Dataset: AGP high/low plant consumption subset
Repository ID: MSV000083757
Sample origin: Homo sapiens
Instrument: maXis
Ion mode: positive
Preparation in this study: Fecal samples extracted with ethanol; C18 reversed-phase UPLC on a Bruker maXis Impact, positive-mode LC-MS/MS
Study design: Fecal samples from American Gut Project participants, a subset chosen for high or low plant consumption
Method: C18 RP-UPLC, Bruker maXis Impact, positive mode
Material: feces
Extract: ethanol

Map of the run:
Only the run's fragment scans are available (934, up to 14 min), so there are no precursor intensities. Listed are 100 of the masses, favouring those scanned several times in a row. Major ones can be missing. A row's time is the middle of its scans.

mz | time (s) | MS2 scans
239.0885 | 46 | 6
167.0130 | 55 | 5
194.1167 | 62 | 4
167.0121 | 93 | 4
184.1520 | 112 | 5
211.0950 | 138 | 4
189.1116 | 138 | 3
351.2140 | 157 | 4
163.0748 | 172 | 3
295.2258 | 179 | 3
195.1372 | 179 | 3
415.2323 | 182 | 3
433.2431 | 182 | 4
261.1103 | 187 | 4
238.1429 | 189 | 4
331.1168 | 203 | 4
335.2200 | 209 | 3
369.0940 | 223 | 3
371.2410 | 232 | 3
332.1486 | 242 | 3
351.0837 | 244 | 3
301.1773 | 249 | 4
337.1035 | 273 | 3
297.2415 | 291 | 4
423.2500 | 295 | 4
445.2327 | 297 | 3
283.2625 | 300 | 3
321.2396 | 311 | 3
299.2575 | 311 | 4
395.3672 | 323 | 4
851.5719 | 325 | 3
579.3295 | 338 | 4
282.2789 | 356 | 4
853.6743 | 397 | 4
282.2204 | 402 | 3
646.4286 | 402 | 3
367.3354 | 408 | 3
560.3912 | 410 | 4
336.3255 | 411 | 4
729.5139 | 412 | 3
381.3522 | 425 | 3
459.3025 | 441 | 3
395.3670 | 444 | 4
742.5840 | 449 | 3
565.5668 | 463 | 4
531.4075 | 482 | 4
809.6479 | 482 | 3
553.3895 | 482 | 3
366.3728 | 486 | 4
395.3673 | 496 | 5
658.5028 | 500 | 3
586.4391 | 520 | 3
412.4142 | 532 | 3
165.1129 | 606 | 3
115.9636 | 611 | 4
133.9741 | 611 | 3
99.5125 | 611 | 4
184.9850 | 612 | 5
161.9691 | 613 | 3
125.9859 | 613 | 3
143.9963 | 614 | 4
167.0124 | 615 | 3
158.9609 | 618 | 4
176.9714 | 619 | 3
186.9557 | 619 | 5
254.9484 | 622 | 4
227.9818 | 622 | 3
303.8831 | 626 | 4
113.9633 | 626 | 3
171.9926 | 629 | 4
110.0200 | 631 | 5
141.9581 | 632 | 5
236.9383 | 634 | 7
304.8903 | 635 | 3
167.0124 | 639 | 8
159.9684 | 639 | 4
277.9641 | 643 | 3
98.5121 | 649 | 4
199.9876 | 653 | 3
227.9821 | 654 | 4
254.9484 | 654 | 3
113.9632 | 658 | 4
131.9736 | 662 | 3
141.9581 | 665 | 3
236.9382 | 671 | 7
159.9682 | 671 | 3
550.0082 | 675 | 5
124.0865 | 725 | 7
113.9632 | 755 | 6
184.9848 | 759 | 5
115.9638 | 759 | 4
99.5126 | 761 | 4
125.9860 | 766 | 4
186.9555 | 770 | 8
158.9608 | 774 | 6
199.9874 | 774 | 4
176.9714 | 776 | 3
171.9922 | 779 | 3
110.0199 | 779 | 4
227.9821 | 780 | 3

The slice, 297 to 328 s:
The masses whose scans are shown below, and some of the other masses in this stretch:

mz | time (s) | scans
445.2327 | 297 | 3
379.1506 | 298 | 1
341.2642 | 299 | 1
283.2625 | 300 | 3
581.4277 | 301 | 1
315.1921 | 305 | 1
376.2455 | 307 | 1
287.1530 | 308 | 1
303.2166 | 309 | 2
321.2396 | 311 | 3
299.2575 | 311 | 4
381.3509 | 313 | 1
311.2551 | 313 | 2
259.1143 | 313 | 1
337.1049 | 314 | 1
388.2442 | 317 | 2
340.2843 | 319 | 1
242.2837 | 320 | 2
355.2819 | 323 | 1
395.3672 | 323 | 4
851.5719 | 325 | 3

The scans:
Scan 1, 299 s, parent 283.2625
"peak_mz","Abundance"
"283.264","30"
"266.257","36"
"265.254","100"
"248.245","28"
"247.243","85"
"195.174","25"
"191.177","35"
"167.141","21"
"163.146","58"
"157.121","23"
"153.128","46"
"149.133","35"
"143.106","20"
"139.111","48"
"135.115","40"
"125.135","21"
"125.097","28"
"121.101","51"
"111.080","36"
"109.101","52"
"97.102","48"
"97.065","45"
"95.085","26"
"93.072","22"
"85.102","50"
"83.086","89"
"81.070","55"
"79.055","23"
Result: C18H35O2+; most likely C18H34O2 as [M+H]+. No structure assigned. Confidence 0.79.
Peaks: 283.264: C18H35O2+ precursor; 247.243: C18H31+ (2 H2O lost); 195.174: C13H23O+ (C5H12O lost); 157.121: C9H17O2+; 153.128: C10H17O+; 143.106: C8H15O2+; 139.111: C9H15O+; 121.101: C9H13+; 111.080: C7H11O+; 109.101: C8H13+; 97.102: C7H13+; 97.065: C6H9O+; 95.085: C7H11+; 85.102: C6H13+; 83.086: C6H11+; 81.070: C6H9+; 79.055: C6H7+

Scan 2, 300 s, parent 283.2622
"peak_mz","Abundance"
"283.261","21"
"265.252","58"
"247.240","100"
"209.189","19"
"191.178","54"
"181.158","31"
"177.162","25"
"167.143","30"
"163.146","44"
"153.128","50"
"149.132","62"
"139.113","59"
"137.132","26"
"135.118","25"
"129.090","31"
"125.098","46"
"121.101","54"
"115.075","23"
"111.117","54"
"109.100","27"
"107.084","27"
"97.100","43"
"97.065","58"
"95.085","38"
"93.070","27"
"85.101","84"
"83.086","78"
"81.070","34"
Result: The ion is C18H35O2+. Confidence 1.00.
Peaks: 283.261: C18H35O2+ precursor; 265.252: C18H33O+ (H2O lost); 247.240: C18H31+ (2 H2O lost); 209.189: C14H25O+ (C4H10O lost); 181.158: C12H21O+; 167.143: C11H19O+; 149.132: C11H17+; 137.132: C10H17+; 129.090: C7H13O2+; 121.101: C9H13+; 115.075: C6H11O2+; 111.117: C8H15+; 107.084: C8H11+; 97.065: C6H9O+; 95.085: C7H11+; 93.070: C7H9+; 85.101: C6H13+; 83.086: C6H11+; 81.070: C6H9+

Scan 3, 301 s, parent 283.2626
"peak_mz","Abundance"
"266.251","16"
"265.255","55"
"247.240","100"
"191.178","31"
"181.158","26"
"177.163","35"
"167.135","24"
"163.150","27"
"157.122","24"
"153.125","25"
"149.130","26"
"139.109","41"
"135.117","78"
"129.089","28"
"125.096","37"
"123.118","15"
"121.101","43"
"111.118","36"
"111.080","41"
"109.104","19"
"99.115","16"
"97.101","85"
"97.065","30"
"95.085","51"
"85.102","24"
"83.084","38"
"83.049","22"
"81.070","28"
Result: The ion is C18H35O2+. Confidence 1.00.
Peaks: 247.240: C18H31+ (2 H2O lost); 181.158: C12H21O+; 157.122: C9H17O2+; 135.117: C10H15+; 125.096: C8H13O+; 121.101: C9H13+; 111.118: C8H15+; 111.080: C7H11O+; 97.101: C7H13+; 97.065: C6H9O+; 95.085: C7H11+; 83.084: C6H11+; 83.049: C5H7O+; 81.070: C6H9+

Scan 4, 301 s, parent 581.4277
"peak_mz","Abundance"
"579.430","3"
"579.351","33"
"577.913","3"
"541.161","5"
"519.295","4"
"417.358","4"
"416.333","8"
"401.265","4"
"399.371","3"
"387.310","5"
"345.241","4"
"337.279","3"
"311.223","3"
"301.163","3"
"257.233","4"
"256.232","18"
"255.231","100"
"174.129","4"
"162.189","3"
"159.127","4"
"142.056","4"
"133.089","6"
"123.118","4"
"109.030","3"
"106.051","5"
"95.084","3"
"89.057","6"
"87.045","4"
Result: Best ion formula, uncertain: C30H61O10+. A better scan would help confirm this. Confidence 0.58.
Peaks: 417.358: C24H49O5+; 387.310: C22H43O5+; 255.231: C16H31O2+
Chance of each structure for C30H60O10 [M+H]+: CCCCCCCCCCCCCC(=O)OCCOCCOCCOCCOCCOCCOCCOCCO: 0.35; something else: 0.65

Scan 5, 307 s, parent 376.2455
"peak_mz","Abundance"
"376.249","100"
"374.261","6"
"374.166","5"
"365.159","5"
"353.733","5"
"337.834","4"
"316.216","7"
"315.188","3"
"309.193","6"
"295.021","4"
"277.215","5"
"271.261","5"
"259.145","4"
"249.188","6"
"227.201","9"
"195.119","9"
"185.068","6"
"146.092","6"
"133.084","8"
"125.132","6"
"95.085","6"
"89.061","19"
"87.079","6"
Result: No confident match or formula.

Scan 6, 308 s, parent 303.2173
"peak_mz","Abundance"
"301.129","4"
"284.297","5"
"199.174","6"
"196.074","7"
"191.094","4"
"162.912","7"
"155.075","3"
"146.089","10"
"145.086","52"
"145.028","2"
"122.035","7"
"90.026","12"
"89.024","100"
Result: Ranked ion formulas (unconfirmed): C16H31O5+, score 0.51. The first would be C16H30O5 as [M+H]+. Assuming C16H31O5+: fragment formulas: 145.086 C7H13O3+, 89.024 C3H5O3+.

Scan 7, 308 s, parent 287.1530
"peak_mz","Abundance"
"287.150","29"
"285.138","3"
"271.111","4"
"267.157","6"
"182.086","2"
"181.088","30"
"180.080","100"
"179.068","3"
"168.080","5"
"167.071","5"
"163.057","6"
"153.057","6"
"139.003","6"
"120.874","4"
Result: Best ion formula, uncertain: C20H19N2+. Confidence 0.72.
Peaks: 181.088: C13H11N+•; 180.080: C13H10N+; 168.080: C12H10N+

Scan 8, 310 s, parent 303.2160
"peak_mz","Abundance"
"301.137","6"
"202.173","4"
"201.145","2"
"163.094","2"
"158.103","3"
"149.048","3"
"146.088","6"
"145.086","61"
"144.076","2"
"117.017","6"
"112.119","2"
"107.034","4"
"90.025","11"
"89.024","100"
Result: Ranked ion formulas (unconfirmed): C16H31O5+, score 0.80. The first would be C16H30O5 as [M+H]+. Assuming C16H31O5+: assigned product ions: 145.086 C7H13O3+, 117.017 C4H5O4+, 107.034 C3H7O4+, 89.024 C3H5O3+.

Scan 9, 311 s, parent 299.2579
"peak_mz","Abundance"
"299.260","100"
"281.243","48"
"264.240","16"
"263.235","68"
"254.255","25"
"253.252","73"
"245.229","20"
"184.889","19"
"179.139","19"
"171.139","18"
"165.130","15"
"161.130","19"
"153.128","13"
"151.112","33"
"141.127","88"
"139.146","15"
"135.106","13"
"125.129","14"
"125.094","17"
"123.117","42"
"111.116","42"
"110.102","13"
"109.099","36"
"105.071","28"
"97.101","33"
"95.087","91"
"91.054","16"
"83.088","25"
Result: Mass differences fit CH2O2 to 253.252.

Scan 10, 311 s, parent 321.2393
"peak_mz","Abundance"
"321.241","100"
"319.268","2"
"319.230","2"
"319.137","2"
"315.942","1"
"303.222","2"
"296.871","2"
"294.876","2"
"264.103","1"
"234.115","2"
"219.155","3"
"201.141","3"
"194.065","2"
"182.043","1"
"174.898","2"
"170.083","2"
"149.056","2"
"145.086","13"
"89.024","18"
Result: The ion is C18H34NaO3+. Another ion of the same compound would help confirm this. Confidence 0.97.
Peaks: 321.241: C18H34NaO3+ precursor; 149.056: C7H10NaO2+; 145.086: C7H13O3+; 89.024: C3H5O3+

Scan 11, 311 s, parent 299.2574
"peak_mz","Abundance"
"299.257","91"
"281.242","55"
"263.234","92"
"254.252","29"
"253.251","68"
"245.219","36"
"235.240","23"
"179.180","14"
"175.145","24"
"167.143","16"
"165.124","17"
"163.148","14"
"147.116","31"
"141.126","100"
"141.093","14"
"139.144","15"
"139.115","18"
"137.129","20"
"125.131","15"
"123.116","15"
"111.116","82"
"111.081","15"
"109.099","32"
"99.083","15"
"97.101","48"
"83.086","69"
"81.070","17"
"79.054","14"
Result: The ion is C18H35O3+. A better scan would help confirm this.

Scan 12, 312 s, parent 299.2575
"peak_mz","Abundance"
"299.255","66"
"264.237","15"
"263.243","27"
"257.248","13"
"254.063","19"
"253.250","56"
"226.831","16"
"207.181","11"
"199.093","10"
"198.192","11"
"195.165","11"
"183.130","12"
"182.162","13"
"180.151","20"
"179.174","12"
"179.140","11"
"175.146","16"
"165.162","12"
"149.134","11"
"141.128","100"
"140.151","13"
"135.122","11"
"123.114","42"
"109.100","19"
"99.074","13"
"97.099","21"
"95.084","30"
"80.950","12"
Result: Unknown.

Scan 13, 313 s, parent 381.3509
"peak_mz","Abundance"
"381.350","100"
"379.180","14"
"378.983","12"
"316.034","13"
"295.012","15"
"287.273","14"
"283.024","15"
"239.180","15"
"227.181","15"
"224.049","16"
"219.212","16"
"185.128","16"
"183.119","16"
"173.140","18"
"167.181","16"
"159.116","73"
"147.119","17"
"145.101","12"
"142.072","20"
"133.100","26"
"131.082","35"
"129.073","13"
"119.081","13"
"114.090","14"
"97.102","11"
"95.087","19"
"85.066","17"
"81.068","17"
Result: No annotation.

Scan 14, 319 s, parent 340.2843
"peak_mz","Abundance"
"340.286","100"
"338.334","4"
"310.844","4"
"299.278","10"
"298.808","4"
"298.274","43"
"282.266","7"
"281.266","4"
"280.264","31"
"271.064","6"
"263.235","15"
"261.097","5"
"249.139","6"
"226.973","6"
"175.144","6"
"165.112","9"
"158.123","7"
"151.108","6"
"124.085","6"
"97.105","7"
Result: The ion is C20H38NO3+.

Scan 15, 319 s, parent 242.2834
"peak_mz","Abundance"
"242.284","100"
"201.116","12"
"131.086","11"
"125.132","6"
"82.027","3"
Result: Best ion formula, uncertain: C16H36N+.

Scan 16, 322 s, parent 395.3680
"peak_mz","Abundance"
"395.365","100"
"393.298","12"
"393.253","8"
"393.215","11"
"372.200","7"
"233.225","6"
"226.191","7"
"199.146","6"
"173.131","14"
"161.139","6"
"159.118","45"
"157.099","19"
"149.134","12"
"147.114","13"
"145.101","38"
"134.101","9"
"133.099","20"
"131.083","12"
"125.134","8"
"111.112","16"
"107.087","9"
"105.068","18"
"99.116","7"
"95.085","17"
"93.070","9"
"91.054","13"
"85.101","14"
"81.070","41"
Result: Best ion formula, uncertain: C29H47+.

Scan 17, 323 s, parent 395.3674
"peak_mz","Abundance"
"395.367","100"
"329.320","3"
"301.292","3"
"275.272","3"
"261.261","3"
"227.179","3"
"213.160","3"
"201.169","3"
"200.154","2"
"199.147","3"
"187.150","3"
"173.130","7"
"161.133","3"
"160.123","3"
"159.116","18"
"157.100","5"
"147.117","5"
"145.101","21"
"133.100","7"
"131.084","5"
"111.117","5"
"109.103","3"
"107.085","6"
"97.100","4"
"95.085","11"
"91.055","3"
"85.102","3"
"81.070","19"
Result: Best ion formula, uncertain: C29H47+. Confidence 0.88.
Peaks: 395.367: C29H47+ precursor; 329.320: C24H41+ (C5H6 lost); 275.272: C20H35+; 227.179: C17H23+; 199.147: C15H19+; 161.133: C12H17+; 159.116: C12H15+; 157.100: C12H13+; 147.117: C11H15+; 145.101: C11H13+; 133.100: C10H13+; 131.084: C10H11+; 111.117: C8H15+; 107.085: C8H11+; 95.085: C7H11+; 91.055: C7H7+; 85.102: C6H13+; 81.070: C6H9+
Chance of each structure: Ikshusterol, CCC(CCC(C)C1CCC2C3C(O)C=C4CC(O)CCC4(C)C3CCC12C)C(C)C as [M+H-2H2O]+: 0.19; Stigmast-4-ene-3,6-diol, CCC(CCC(C)C1CCC2C3CC(O)C4=CC(O)CCC4(C)C3CCC12C)C(C)C as [M+H-2H2O]+: 0.04; CCC(CCC(C)C1CCC2C3C=CC4=CC=CCC4(C)C3CCC12C)C(C)C as [M+H]+: 0.04; something else: 0.73

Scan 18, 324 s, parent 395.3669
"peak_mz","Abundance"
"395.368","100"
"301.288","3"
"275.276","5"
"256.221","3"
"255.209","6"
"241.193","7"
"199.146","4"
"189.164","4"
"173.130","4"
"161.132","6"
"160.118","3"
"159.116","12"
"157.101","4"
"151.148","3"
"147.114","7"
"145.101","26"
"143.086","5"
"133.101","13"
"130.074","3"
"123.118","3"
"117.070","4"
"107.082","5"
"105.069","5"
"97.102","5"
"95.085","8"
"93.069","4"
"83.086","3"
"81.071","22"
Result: Best ion formula, uncertain: C29H47+. Confidence 0.88. Likely class: Steroids and steroid derivatives.
Peaks: 395.368: C29H47+ precursor; 301.288: C22H37+ (C7H10 lost); 255.209: C19H27+; 189.164: C14H21+; 161.132: C12H17+; 159.116: C12H15+; 157.101: C12H13+; 151.148: C11H19+; 145.101: C11H13+; 133.101: C10H13+; 117.070: C9H9+; 105.069: C8H9+; 97.102: C7H13+; 95.085: C7H11+; 93.069: C7H9+; 83.086: C6H11+
Chance of each structure: Ikshusterol, CCC(CCC(C)C1CCC2C3C(O)C=C4CC(O)CCC4(C)C3CCC12C)C(C)C as [M+H-2H2O]+: 0.19; Stigmast-4-ene-3,6-diol, CCC(CCC(C)C1CCC2C3CC(O)C4=CC(O)CCC4(C)C3CCC12C)C(C)C as [M+H-2H2O]+: 0.04; CCC(CCC(C)C1CCC2C3C=CC4=CC=CCC4(C)C3CCC12C)C(C)C as [M+H]+: 0.04; something else: 0.73

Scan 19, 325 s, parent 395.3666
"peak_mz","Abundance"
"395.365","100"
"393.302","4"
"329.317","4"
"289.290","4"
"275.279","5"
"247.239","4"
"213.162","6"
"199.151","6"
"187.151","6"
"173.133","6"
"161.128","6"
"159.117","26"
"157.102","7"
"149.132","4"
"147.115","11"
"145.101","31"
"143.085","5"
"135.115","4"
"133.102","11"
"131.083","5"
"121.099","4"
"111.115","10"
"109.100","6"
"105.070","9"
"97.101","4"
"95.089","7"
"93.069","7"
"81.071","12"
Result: Best ion formula, uncertain: C29H47+. Confidence 0.59.
Peaks: 395.365: C29H47+ precursor; 289.290: C21H37+; 173.133: C13H17+; 159.117: C12H15+; 149.132: C11H17+; 145.101: C11H13+; 143.085: C11H11+; 133.102: C10H13+; 109.100: C8H13+; 105.070: C8H9+; 97.101: C7H13+; 81.071: C6H9+

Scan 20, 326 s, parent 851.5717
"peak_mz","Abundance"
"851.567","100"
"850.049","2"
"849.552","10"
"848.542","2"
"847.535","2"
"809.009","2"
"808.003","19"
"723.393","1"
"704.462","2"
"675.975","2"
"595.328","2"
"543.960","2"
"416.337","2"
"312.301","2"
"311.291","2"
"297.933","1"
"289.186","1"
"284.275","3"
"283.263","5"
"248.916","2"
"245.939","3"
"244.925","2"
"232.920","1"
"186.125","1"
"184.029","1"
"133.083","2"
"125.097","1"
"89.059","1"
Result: Unassigned.

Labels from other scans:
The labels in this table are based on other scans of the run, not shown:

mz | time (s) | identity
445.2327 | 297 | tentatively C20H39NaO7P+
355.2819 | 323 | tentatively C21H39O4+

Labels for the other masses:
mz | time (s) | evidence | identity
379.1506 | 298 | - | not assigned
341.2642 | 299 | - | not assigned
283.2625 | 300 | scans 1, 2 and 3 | probably C18H34O2 [M+H]+
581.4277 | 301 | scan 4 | tentatively C30H61O10+
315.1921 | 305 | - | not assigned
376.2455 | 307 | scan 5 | not assigned
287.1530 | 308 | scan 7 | tentatively C20H19N2+
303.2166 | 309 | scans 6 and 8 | not assigned
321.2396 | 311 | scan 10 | probably C18H34NaO3+
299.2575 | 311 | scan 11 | probably C18H35O3+
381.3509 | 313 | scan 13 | not assigned
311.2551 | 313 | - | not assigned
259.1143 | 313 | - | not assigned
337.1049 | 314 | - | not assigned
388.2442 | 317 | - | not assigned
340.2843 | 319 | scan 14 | probably C20H38NO3+
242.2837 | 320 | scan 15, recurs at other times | tentatively C16H36N+ (perhaps background, or a peak's tail)
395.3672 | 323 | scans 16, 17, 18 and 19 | tentatively C29H47+
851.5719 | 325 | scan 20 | not assigned